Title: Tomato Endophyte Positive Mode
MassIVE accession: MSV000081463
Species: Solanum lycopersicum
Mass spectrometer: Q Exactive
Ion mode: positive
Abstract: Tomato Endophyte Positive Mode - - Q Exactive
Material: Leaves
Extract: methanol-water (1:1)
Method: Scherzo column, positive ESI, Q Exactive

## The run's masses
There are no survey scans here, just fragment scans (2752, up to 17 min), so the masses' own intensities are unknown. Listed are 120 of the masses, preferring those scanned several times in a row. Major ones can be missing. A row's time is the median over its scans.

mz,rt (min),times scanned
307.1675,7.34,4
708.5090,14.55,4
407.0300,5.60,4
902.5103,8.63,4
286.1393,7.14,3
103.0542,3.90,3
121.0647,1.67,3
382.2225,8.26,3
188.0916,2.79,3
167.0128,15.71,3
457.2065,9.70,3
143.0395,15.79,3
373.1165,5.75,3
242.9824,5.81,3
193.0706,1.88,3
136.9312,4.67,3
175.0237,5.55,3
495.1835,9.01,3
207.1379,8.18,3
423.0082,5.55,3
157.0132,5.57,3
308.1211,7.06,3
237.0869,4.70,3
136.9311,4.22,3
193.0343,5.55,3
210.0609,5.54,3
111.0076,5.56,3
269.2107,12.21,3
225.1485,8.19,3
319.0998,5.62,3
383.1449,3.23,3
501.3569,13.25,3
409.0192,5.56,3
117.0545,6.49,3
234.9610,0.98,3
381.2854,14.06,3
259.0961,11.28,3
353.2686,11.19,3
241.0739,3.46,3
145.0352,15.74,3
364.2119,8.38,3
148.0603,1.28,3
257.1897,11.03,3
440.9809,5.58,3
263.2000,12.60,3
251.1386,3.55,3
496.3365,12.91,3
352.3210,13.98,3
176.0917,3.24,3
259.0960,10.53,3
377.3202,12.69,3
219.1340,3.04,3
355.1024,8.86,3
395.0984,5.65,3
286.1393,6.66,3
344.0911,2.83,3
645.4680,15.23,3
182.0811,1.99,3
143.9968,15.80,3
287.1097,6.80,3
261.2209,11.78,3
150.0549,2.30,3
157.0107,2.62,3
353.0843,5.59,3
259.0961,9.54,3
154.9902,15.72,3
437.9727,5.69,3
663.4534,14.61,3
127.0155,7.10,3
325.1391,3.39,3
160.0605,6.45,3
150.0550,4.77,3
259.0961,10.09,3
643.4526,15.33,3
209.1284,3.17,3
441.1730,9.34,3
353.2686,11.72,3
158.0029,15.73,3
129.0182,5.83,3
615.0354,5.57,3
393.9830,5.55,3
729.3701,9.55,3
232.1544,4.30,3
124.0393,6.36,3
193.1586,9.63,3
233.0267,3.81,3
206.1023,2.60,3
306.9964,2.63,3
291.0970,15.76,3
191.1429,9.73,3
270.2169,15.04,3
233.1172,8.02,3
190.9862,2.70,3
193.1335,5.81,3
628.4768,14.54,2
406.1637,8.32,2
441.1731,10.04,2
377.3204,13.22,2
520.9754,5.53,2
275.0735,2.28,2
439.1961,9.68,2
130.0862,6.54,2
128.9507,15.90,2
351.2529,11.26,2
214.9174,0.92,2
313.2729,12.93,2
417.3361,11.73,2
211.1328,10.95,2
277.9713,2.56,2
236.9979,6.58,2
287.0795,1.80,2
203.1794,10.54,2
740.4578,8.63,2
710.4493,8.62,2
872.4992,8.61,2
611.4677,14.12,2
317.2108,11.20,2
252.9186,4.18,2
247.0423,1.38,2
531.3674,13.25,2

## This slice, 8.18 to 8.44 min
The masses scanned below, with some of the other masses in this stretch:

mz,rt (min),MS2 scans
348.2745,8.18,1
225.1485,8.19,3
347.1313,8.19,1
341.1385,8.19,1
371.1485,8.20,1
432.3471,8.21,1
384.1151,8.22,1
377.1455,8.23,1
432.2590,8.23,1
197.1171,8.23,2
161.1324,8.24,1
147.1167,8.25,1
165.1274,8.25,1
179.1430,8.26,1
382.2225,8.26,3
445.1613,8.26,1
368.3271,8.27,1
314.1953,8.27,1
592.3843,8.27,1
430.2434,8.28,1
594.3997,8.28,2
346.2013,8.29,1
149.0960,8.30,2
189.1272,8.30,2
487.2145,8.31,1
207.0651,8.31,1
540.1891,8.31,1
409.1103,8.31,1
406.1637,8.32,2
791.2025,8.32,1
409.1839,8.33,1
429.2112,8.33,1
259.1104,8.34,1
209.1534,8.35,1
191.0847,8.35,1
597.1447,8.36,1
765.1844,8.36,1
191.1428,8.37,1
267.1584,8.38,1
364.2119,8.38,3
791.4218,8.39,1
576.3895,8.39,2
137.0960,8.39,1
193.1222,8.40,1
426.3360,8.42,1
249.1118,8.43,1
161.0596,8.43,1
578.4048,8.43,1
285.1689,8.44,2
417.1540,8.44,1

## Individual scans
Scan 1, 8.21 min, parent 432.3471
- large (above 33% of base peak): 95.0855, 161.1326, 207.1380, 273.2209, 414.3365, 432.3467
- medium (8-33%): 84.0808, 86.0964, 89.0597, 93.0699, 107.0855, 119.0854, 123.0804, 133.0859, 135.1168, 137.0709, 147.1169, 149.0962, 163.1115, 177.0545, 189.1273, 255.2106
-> Ion formula C27H46NO3+; adduct and structure open.
Chance of each structure:
- CC1CNC2C(C)C3C(CC4C5CCC6CC(O)CCC6(C)C5CCC43C)OC2(O)C1 as [M+H]+, p=6%
- CC12CCC3C(CCC4CC(OC(=O)CCC5CCCC5)CCC43C)C1CCC2=O as [M+NH4]+, p=5%
- not listed, p=89%
Peak formulas, by exact mass:
- 84.0808 C5H10N+
- 86.0964 C5H12N+
- 93.0699 C7H9+
- 95.0855 C7H11+
- 107.0855 C8H11+
- 119.0854 C9H11+
- 123.0804 C8H11O+
- 135.1168 C10H15+
- 147.1169 C11H15+
- 149.0962 C10H13O+
- 161.1326 C12H17+
- 163.1115 C11H15O+
- 177.0545 C10H9O3+
- 189.1273 C13H17O+
- 207.1380 C13H19O2+
- 255.2106 C19H27+ loss of C8H19NO3
- 273.2209 C19H29O+ loss of C8H17NO2
- 414.3365 C27H44NO2+ loss of H2O
- 432.3467 precursor

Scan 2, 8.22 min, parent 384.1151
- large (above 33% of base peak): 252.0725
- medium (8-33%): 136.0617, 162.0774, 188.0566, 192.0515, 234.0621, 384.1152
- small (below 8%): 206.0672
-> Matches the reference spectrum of S-N6-succinyladenosine. Formula C14H17N5O8, ion [M+H]+, structure O=C(O)CC(Nc1ncnc2c1ncn2C1OC(CO)C(O)C1O)C(=O)O. Belongs to Purine nucleosides.
Peak formulas, by exact mass:
- 136.0617 C5H6N5+ protonated adenine
- 162.0774 C7H8N5+
- 188.0566 C8H6N5O+ loss of C6H12O7
- 192.0515 C7H6N5O2+ loss of C7H12O6
- 206.0672 C8H8N5O2+ loss of C6H10O6
- 234.0621 C9H8N5O3+ loss of C5H10O5
- 252.0725 C9H10N5O4+ (piece *n1cnc2c(NC(CC(=O)O)C(=O)O)ncnc21)
- 384.1152 precursor

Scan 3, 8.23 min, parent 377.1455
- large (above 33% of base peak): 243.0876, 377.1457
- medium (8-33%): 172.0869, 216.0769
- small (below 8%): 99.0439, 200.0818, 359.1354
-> [M+H]+ of Riboflavin (C17H20N4O6); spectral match. Cc1cc2nc3c(=O)[nH]c(=O)nc-3n(CC(O)C(O)C(O)CO)c2cc1C.
Peak formulas, by exact mass:
- 99.0439 C5H7O2+
- 172.0869 C10H10N3+
- 200.0818 C11H10N3O+ loss of C6H11NO5
- 216.0769 C11H10N3O2+ loss of C6H11NO4
- 243.0876 C12H11N4O2+ (piece *n1c2nc(=O)[nH]c(=O)c-2nc2cc(C)c(C)cc21)
- 359.1354 C17H19N4O5+ loss of H2O
- 377.1457 precursor

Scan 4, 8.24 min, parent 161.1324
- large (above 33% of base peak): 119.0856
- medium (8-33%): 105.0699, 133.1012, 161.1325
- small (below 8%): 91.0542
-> Ion formula C12H17+; adduct and structure open.
Peak formulas, by exact mass:
- 91.0542 C7H7+ loss of C5H10
- 105.0699 C8H9+ loss of C4H8
- 119.0856 C9H11+ loss of C3H6
- 133.1012 C10H13+ loss of C2H4
- 161.1325 precursor

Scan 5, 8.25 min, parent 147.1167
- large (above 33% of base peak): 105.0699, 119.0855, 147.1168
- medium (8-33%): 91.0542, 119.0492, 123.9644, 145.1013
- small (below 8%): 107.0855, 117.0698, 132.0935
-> Ion formula C11H15+; adduct and structure open.
Peak formulas, by exact mass:
- 91.0542 C7H7+ loss of C4H8
- 105.0699 C8H9+ loss of C3H6
- 107.0855 C8H11+ loss of C3H4
- 117.0698 C9H9+ loss of C2H6
- 119.0855 C9H11+ loss of C2H4
- 147.1168 precursor

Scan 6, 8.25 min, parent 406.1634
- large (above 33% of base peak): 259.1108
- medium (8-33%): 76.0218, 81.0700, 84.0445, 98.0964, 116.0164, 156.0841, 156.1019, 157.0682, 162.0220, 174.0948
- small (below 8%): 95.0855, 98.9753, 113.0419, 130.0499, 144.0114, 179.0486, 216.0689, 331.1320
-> Likely formula C16H27N3O7S ([M+H]+, ion C16H28N3O7S+).
Chance of each structure for C16H27N3O7S [M+H]+:
- CCCC(CC=O)SCC(NC(=O)CCC(N)C(=O)O)C(=O)NCC(=O)O, p=37%
- not listed, p=63%
Peak formulas, by exact mass:
- 76.0218 C2H6NS+
- 81.0700 C6H9+
- 84.0445 C4H6NO+
- 95.0855 C7H11+
- 98.0964 C6H12N+
- 98.9753 H3O4S+
- 113.0419 C6H9S+
- 116.0164 C4H6NOS+
- 130.0499 C5H8NO3+
- 144.0114 C5H6NO2S+
- 156.0841 C8H14NS+
- 156.1019 C8H14NO2+
- 157.0682 C8H13OS+
- 162.0220 C5H8NO3S+
- 174.0948 C8H16NOS+
- 216.0689 C9H14NO3S+ loss of C7H14N2O4
- 259.1108 C11H19N2O3S+ loss of C5H9NO4
- 331.1320 C14H23N2O5S+ loss of C2H5NO2

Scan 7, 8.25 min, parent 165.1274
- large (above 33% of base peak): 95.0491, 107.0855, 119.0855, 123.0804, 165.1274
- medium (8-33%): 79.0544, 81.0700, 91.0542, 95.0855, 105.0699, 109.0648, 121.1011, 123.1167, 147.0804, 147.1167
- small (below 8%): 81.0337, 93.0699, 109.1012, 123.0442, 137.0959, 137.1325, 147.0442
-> Ion formula C11H17O+; adduct and structure open.
Peak formulas, by exact mass:
- 79.0544 C6H7+ loss of C5H10O
- 81.0337 C5H5O+ loss of C6H12
- 81.0700 C6H9+ loss of C5H8O
- 91.0542 C7H7+ loss of C4H10O
- 93.0699 C7H9+ loss of C4H8O
- 95.0491 C6H7O+ loss of C5H10
- 95.0855 C7H11+ loss of C4H6O
- 105.0699 C8H9+ loss of C3H8O
- 107.0855 C8H11+ loss of C3H6O
- 109.0648 C7H9O+ loss of C4H8
- 109.1012 C8H13+ loss of C3H4O
- 119.0855 C9H11+ loss of C2H6O
- 121.1011 C9H13+ loss of C2H4O
- 123.0804 C8H11O+ loss of C3H6
- 123.1167 C9H15+ loss of C2H2O
- 137.0959 C9H13O+ loss of C2H4
- 137.1325 C10H17+ loss of CO
- 147.1167 C11H15+ loss of H2O
- 165.1274 precursor

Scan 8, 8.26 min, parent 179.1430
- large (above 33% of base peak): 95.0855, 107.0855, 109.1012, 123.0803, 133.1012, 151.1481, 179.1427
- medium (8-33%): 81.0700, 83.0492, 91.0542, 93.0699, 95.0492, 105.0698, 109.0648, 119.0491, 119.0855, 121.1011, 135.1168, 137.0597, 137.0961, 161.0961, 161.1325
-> Ion formula C12H19O+; adduct and structure open.
Peak formulas, by exact mass:
- 81.0700 C6H9+ loss of C6H10O
- 83.0492 C5H7O+ loss of C7H12
- 91.0542 C7H7+ loss of C5H12O
- 93.0699 C7H9+ loss of C5H10O
- 95.0492 C6H7O+ loss of C6H12
- 95.0855 C7H11+ loss of C5H8O
- 105.0698 C8H9+ loss of C4H10O
- 107.0855 C8H11+ loss of C4H8O
- 109.0648 C7H9O+ loss of C5H10
- 109.1012 C8H13+ loss of C4H6O
- 119.0855 C9H11+ loss of C3H8O
- 121.1011 C9H13+ loss of C3H6O
- 123.0803 C8H11O+ loss of C4H8
- 133.1012 C10H13+ loss of C2H6O
- 135.1168 C10H15+ loss of C2H4O
- 137.0961 C9H13O+ loss of C3H6
- 151.1481 C11H19+ loss of CO
- 161.1325 C12H17+ loss of H2O
- 179.1427 precursor

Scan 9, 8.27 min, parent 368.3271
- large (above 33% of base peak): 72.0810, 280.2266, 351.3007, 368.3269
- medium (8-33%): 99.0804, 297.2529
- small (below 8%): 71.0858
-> Ion formula C21H42N3O2+; adduct and structure open.
Peak formulas, by exact mass:
- 71.0858 C5H11+
- 72.0810 C4H10N+
- 99.0804 C6H11O+
- 280.2266 C17H30NO2+ loss of C4H12N2
- 297.2529 C17H33N2O2+ loss of C4H9N
- 351.3007 C21H39N2O2+ loss of NH3
- 368.3269 precursor

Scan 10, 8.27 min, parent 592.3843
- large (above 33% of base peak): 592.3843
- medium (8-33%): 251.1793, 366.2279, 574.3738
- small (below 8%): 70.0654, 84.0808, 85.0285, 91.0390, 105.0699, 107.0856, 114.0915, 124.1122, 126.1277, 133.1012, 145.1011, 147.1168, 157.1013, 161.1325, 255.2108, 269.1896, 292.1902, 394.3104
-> Ion formula C33H54NO8+; adduct and structure open. Class: Steroids and steroid derivatives.
Peak formulas, by exact mass:
- 70.0654 C4H8N+
- 84.0808 C5H10N+
- 85.0285 C4H5O2+
- 91.0390 C3H7O3+
- 105.0699 C8H9+
- 107.0856 C8H11+
- 114.0915 C6H12NO+
- 124.1122 C8H14N+
- 126.1277 C8H16N+
- 133.1012 C10H13+
- 145.1011 C11H13+
- 147.1168 C11H15+
- 157.1013 C12H13+
- 161.1325 C12H17+
- 251.1793 C19H23+
- 255.2108 C19H27+
- 269.1896 C19H25O+
- 292.1902 C17H26NO3+
- 366.2279 C20H32NO5+
- 394.3104 C27H40NO+ loss of C6H14O7
- 574.3738 C33H52NO7+ loss of H2O
- 592.3843 precursor

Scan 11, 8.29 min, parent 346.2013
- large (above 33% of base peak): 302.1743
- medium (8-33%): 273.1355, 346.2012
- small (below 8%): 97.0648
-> Ion formula C20H28NO4+; adduct and structure open.
Peak formulas, by exact mass:
- 97.0648 C6H9O+
- 273.1355 C16H19NO3+•
- 302.1743 C18H24NO3+ loss of C2H4O
- 346.2012 precursor

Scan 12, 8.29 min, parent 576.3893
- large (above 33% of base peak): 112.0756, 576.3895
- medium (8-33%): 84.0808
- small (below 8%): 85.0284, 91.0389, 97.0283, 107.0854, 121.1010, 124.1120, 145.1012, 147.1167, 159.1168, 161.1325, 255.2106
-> Tentative composition C33H54NO7+.
Peak formulas, by exact mass:
- 84.0808 C5H10N+
- 85.0284 C4H5O2+
- 91.0389 C3H7O3+
- 97.0283 C5H5O2+
- 107.0854 C8H11+
- 112.0756 C6H10NO+
- 121.1010 C9H13+
- 124.1120 C8H14N+
- 145.1012 C11H13+
- 147.1167 C11H15+
- 159.1168 C12H15+
- 161.1325 C12H17+
- 255.2106 C19H27+
- 576.3895 precursor

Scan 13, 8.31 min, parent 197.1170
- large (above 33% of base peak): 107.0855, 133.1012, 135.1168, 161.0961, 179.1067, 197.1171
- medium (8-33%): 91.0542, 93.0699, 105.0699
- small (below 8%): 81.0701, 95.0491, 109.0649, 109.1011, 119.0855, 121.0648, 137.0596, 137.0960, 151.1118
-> Neutral formula C11H16O3 ([M+H]+); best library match Loliolide, SMILES OC1CC(C)(C)C2=CC(=O)OC2(C)C1.
Peak formulas, by exact mass:
- 81.0701 C6H9+ loss of C5H8O3
- 91.0542 C7H7+ loss of C4H10O3
- 93.0699 C7H9+ loss of C4H8O3
- 95.0491 C6H7O+ loss of C5H10O2
- 105.0699 C8H9+ loss of C3H8O3
- 107.0855 C8H11+ loss of C3H6O3
- 109.0649 C7H9O+ loss of C4H8O2
- 109.1011 C8H13+ loss of C3H4O3
- 119.0855 C9H11+ loss of C2H6O3
- 121.0648 C8H9O+ loss of C3H8O2
- 133.1012 C10H13+ loss of CH2O2 + H2O
- 135.1168 C10H15+ loss of CH2O3
- 137.0596 C8H9O2+ loss of C3H8O
- 137.0960 C9H13O+ loss of C2H4O2
- 151.1118 C10H15O+ loss of CH2O2
- 161.0961 C11H13O+ loss of 2 H2O
- 179.1067 C11H15O2+ loss of H2O
- 197.1171 precursor

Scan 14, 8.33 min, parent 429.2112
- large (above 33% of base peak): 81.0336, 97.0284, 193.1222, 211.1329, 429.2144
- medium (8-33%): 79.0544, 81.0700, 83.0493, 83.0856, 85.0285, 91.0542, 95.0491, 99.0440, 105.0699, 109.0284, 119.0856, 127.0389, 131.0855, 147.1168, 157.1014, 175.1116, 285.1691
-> Ion formula C21H33O9+; adduct and structure open.
Peak formulas, by exact mass:
- 79.0544 C6H7+
- 81.0336 C5H5O+
- 81.0700 C6H9+
- 83.0493 C5H7O+
- 83.0856 C6H11+
- 85.0285 C4H5O2+
- 91.0542 C7H7+
- 95.0491 C6H7O+
- 97.0284 C5H5O2+
- 99.0440 C5H7O2+
- 105.0699 C8H9+
- 109.0284 C6H5O2+
- 119.0856 C9H11+
- 127.0389 C6H7O3+
- 131.0855 C10H11+
- 147.1168 C11H15+
- 157.1014 C12H13+
- 175.1116 C12H15O+
- 193.1222 C12H17O2+
- 211.1329 C12H19O3+
- 285.1691 C15H25O5+ loss of C6H8O4
- 429.2144 precursor

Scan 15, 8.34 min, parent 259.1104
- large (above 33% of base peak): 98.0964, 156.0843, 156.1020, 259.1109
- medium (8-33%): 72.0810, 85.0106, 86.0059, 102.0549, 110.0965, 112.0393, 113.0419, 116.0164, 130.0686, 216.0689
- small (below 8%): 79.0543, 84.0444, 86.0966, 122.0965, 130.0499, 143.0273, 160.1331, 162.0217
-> Ion formula C11H19N2O3S+; adduct and structure open. Class: Carboxylic acids and derivatives.
Peak formulas, by exact mass:
- 72.0810 C4H10N+ loss of C7H9NO3S
- 79.0543 C6H7+ loss of C5H12N2O3S
- 84.0444 C4H6NO+ loss of C7H13NO2S
- 85.0106 C4H5S+ loss of C7H14N2O3
- 86.0059 C3H4NS+ loss of C8H15NO3
- 86.0966 C5H12N+ loss of C6H7NO3S
- 98.0964 C6H12N+ loss of C5H7NO3S
- 102.0549 C4H8NO2+ loss of C7H11NOS
- 110.0965 C7H12N+ loss of C4H7NO3S
- 112.0393 C5H6NO2+ loss of C6H13NOS
- 113.0419 C6H9S+ loss of C5H10N2O3
- 116.0164 C4H6NOS+ loss of C7H13NO2
- 122.0965 C8H12N+ loss of C3H7NO3S
- 130.0499 C5H8NO3+ loss of C6H11NS
- 130.0686 C6H12NS+ loss of C5H7NO3
- 143.0273 C5H7N2OS+ loss of C6H12O2
- 156.0843 C8H14NS+ loss of C3H5NO3
- 156.1020 C8H14NO2+ loss of C3H5NOS
- 160.1331 C8H18NO2+ loss of C3HNOS
- 162.0217 C5H8NO3S+ loss of C6H11N
- 216.0689 C9H14NO3S+ loss of C2H5N
- 259.1109 precursor

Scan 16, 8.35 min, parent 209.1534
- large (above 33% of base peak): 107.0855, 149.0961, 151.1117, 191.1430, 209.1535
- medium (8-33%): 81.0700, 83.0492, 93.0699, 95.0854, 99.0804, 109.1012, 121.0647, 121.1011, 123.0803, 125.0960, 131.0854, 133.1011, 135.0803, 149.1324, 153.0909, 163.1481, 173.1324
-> Ion formula C13H21O2+; adduct and structure open.
Peak formulas, by exact mass:
- 81.0700 C6H9+ loss of C7H12O2
- 83.0492 C5H7O+ loss of C8H14O
- 93.0699 C7H9+ loss of C6H12O2
- 95.0854 C7H11+ loss of C6H10O2
- 99.0804 C6H11O+ loss of C7H10O
- 107.0855 C8H11+ loss of C5H10O2
- 109.1012 C8H13+ loss of C5H8O2
- 121.0647 C8H9O+ loss of C5H12O
- 121.1011 C9H13+ loss of C4H8O2
- 123.0803 C8H11O+ loss of C5H10O
- 125.0960 C8H13O+ loss of C5H8O
- 131.0854 C10H11+
- 133.1011 C10H13+ loss of C3H8O2
- 135.0803 C9H11O+ loss of C4H10O
- 149.0961 C10H13O+ loss of C3H8O
- 149.1324 C11H17+ loss of C2H4O2
- 151.1117 C10H15O+ loss of C3H6O
- 153.0909 C9H13O2+ loss of C4H8
- 163.1481 C12H19+ loss of CH2O2
- 173.1324 C13H17+ loss of 2 H2O
- 191.1430 C13H19O+ loss of H2O
- 209.1535 precursor

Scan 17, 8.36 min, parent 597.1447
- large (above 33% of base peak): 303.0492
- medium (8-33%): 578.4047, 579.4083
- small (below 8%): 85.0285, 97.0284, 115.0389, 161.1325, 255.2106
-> Ion formula C26H29O16+; adduct and structure open. Class: Flavonoids.
Peak formulas, by exact mass:
- 85.0285 C4H5O2+
- 97.0284 C5H5O2+
- 115.0389 C5H7O3+
- 161.1325 C12H17+
- 303.0492 C15H11O7+

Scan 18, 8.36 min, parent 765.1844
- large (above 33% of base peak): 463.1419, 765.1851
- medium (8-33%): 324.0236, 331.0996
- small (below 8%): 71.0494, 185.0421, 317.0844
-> Likely formula C32H38O20 ([M+Na]+, ion C32H38NaO20+).
Chance of each structure for C32H38O20 [M+Na]+:
- CC1OC(OCC2OC(Oc3c(-c4ccc(O)c(O)c4)oc4cc(O)cc(O)c4c3=O)C(OC3OCC(O)(CO)C3O)C(O)C2O)C(O)C(O)C1O, p=15%
- CC1OC(OCC2OC(Oc3c(-c4ccc(O)c(O)c4)oc4cc(O)cc(O)c4c3=O)C(O)C(OC3OCC(O)(CO)C3O)C2O)C(O)C(O)C1O, p=12%
- quercetin 3-(2G-xylosylrutinoside), CC1OC(OCC2OC(Oc3c(-c4ccc(O)c(O)c4)oc4cc(O)cc(O)c4c3=O)C(OC3OCC(O)C(O)C3O)C(O)C2O)C(O)C(O)C1O, p=7%
- not listed, p=66%
Peak formulas, by exact mass:
- 71.0494 C4H7O+
- 185.0421 C6H10NaO5+
- 317.0844 C11H18NaO9+
- 324.0236 C15H9NaO7+•
- 331.0996 C12H20NaO9+
- 463.1419 C17H28NaO13+
- 765.1851 precursor

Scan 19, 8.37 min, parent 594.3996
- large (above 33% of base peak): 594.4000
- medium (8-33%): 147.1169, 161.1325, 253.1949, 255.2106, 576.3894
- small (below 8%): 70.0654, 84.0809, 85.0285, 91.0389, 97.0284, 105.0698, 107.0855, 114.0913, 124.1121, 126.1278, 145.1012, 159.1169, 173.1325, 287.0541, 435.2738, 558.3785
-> Ion formula C33H56NO8+; adduct and structure open.
Peak formulas, by exact mass:
- 70.0654 C4H8N+
- 84.0809 C5H10N+
- 85.0285 C4H5O2+
- 91.0389 C3H7O3+
- 97.0284 C5H5O2+
- 105.0698 C8H9+
- 107.0855 C8H11+
- 114.0913 C6H12NO+
- 124.1121 C8H14N+
- 126.1278 C8H16N+
- 145.1012 C11H13+
- 147.1169 C11H15+
- 159.1169 C12H15+
- 161.1325 C12H17+
- 173.1325 C13H17+
- 253.1949 C19H25+
- 255.2106 C19H27+
- 287.0541 C15H11O6+
- 435.2738 C25H39O6+ loss of C8H17NO2
- 558.3785 C33H52NO6+ loss of 2 H2O
- 576.3894 C33H54NO7+ loss of H2O
- 594.4000 precursor

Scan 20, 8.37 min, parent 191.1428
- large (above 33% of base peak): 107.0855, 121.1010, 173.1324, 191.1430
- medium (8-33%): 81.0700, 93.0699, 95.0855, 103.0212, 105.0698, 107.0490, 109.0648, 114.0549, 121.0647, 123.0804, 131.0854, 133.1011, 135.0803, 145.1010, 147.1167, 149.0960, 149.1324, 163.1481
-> Ion formula C13H19O+; adduct and structure open.
Peak formulas, by exact mass:
- 81.0700 C6H9+ loss of C7H10O
- 93.0699 C7H9+ loss of C6H10O
- 95.0855 C7H11+ loss of C6H8O
- 105.0698 C8H9+ loss of C5H10O
- 107.0490 C7H7O+ loss of C6H12
- 107.0855 C8H11+ loss of C5H8O
- 109.0648 C7H9O+ loss of C6H10
- 121.0647 C8H9O+ loss of C5H10
- 121.1010 C9H13+ loss of C4H6O
- 123.0804 C8H11O+ loss of C5H8
- 131.0854 C10H11+ loss of C3H8O
- 133.1011 C10H13+ loss of C3H6O
- 135.0803 C9H11O+ loss of C4H8
- 145.1010 C11H13+ loss of C2H6O
- 147.1167 C11H15+ loss of C2H4O
- 149.0960 C10H13O+ loss of C3H6
- 149.1324 C11H17+ loss of C2H2O
- 163.1481 C12H19+ loss of CO
- 173.1324 C13H17+ loss of H2O
- 191.1430 precursor

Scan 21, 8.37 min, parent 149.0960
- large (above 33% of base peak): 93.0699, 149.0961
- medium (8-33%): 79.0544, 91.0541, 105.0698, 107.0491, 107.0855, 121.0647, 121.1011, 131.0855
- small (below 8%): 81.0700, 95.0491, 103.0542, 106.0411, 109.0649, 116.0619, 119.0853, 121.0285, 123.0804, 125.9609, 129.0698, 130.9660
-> Ion formula C10H13O+; adduct and structure open.
Peak formulas, by exact mass:
- 79.0544 C6H7+ loss of C4H6O
- 81.0700 C6H9+ loss of C4H4O
- 91.0541 C7H7+ loss of C3H6O
- 93.0699 C7H9+ loss of C3H4O
- 95.0491 C6H7O+ loss of C4H6
- 103.0542 C8H7+ loss of C2H6O
- 105.0698 C8H9+ loss of C2H4O
- 107.0491 C7H7O+ loss of C3H6
- 107.0855 C8H11+ loss of C2H2O
- 109.0649 C7H9O+ loss of C3H4
- 119.0853 C9H11+ loss of CH2O
- 121.0647 C8H9O+ loss of C2H4
- 121.1011 C9H13+ loss of CO
- 123.0804 C8H11O+ loss of C2H2
- 131.0855 C10H11+ loss of H2O
- 149.0961 precursor

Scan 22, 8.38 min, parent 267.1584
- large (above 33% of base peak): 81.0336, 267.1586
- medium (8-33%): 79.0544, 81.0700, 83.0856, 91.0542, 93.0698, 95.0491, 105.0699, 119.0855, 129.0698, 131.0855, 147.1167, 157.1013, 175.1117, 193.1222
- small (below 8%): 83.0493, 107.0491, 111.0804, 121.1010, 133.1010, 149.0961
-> Ion formula C15H23O4+; adduct and structure open.
Peak formulas, by exact mass:
- 79.0544 C6H7+ loss of C9H16O4
- 81.0336 C5H5O+ loss of C10H18O3
- 81.0700 C6H9+ loss of C9H14O4
- 83.0493 C5H7O+ loss of C10H16O3
- 83.0856 C6H11+ loss of C9H12O4
- 91.0542 C7H7+ loss of C8H16O4
- 93.0698 C7H9+ loss of C8H14O4
- 95.0491 C6H7O+ loss of C9H16O3
- 105.0699 C8H9+ loss of C7H14O4
- 107.0491 C7H7O+ loss of C8H16O3
- 111.0804 C7H11O+ loss of C8H12O3
- 119.0855 C9H11+ loss of C6H12O4
- 121.1010 C9H13+ loss of C6H10O4
- 129.0698 C10H9+
- 131.0855 C10H11+ loss of C5H12O4
- 133.1010 C10H13+ loss of C5H10O4
- 147.1167 C11H15+ loss of C4H8O4
- 149.0961 C10H13O+ loss of C5H10O3
- 157.1013 C12H13+
- 175.1117 C12H15O+ loss of C3H8O3
- 193.1222 C12H17O2+ loss of C3H6O2
- 267.1586 precursor

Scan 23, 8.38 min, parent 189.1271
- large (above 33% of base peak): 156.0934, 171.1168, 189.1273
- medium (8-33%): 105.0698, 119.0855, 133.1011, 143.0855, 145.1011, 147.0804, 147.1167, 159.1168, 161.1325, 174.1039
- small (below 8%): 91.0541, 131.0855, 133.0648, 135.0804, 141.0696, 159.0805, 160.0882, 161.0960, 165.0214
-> Ion formula C13H17O+; adduct and structure open.
Peak formulas, by exact mass:
- 91.0541 C7H7+ loss of C6H10O
- 105.0698 C8H9+ loss of C5H8O
- 119.0855 C9H11+ loss of C4H6O
- 131.0855 C10H11+ loss of C3H6O
- 133.0648 C9H9O+ loss of C4H8
- 133.1011 C10H13+ loss of C3H4O
- 135.0804 C9H11O+ loss of C4H6
- 141.0696 C11H9+
- 143.0855 C11H11+ loss of C2H6O
- 145.1011 C11H13+ loss of C2H4O
- 147.0804 C10H11O+ loss of C3H6
- 147.1167 C11H15+ loss of C2H2O
- 156.0934 C12H12+•
- 159.0805 C11H11O+ loss of C2H6
- 159.1168 C12H15+ loss of CH2O
- 161.0960 C11H13O+ loss of C2H4
- 161.1325 C12H17+ loss of CO
- 171.1168 C13H15+ loss of H2O
- 174.1039 C12H14O+•
- 189.1273 precursor

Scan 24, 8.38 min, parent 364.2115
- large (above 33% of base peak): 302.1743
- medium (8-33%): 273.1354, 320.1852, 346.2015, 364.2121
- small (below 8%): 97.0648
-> Ion formula C20H30NO5+; adduct and structure open.
Peak formulas, by exact mass:
- 97.0648 C6H9O+
- 273.1354 C16H19NO3+•
- 302.1743 C18H24NO3+ loss of C2H6O2
- 320.1852 C18H26NO4+ loss of C2H4O
- 346.2015 C20H28NO4+ loss of H2O
- 364.2121 precursor

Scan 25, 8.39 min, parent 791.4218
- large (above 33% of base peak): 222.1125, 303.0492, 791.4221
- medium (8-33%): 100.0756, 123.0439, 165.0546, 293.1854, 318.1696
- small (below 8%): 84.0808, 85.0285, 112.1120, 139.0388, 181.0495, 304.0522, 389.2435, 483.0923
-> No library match. No confident formula. Low-mass fragments fit 139.0388 C7H7O3+, 123.0439 C7H7O2+, 112.1120 C7H14N+, 100.0756 C5H10NO+, 85.0285 C4H5O2+.

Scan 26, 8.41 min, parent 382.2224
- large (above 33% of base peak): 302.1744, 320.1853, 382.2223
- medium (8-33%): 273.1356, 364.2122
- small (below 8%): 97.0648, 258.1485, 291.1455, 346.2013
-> Ion formula C20H32NO6+; adduct and structure open.
Peak formulas, by exact mass:
- 97.0648 C6H9O+
- 302.1744 C18H24NO3+
- 320.1853 C18H26NO4+ loss of C2H6O2
- 346.2013 C20H28NO4+ loss of 2 H2O
- 364.2122 C20H30NO5+ loss of H2O
- 382.2223 precursor

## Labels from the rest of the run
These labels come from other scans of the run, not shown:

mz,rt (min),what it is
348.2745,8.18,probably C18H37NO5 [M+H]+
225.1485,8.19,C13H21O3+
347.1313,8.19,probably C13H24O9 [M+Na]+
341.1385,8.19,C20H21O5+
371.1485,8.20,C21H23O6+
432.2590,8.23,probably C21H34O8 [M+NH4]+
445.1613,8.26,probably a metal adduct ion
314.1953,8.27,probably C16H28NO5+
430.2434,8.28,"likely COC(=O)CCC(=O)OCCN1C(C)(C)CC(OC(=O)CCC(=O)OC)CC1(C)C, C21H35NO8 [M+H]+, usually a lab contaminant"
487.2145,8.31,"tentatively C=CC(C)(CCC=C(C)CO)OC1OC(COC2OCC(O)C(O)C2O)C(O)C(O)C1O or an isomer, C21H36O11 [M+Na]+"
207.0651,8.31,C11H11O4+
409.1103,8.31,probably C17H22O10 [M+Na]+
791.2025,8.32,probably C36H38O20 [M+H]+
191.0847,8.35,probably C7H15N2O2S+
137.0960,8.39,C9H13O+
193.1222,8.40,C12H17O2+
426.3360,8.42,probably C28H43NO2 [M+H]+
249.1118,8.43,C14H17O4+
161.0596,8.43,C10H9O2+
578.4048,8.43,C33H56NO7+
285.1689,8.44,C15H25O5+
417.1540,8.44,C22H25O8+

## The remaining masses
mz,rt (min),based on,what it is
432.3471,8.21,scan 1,C27H46NO3+
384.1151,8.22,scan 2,"putatively S-N6-succinyladenosine, C14H17N5O8 [M+H]+"
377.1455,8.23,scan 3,"putatively Riboflavin, C17H20N4O6 [M+H]+"
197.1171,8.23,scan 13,"putatively Loliolide, C11H16O3 [M+H]+"
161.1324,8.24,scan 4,C12H17+
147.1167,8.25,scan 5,C11H15+
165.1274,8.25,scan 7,C11H17O+
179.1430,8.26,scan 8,C12H19O+
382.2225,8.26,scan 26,C20H32NO6+
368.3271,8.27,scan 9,C21H42N3O2+
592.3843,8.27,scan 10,C33H54NO8+
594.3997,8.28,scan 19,C33H56NO8+
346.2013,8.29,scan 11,C20H28NO4+
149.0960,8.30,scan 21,C10H13O+
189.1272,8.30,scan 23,C13H17O+
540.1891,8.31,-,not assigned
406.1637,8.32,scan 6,probably C16H27N3O7S [M+H]+
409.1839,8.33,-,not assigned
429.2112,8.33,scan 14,C21H33O9+
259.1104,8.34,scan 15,C11H19N2O3S+
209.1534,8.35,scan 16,C13H21O2+
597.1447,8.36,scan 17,C26H29O16+
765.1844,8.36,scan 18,probably C32H38O20 [M+Na]+
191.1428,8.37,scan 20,C13H19O+
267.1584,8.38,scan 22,C15H23O4+
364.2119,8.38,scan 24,C20H30NO5+
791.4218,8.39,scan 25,not assigned
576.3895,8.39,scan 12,tentatively C33H54NO7+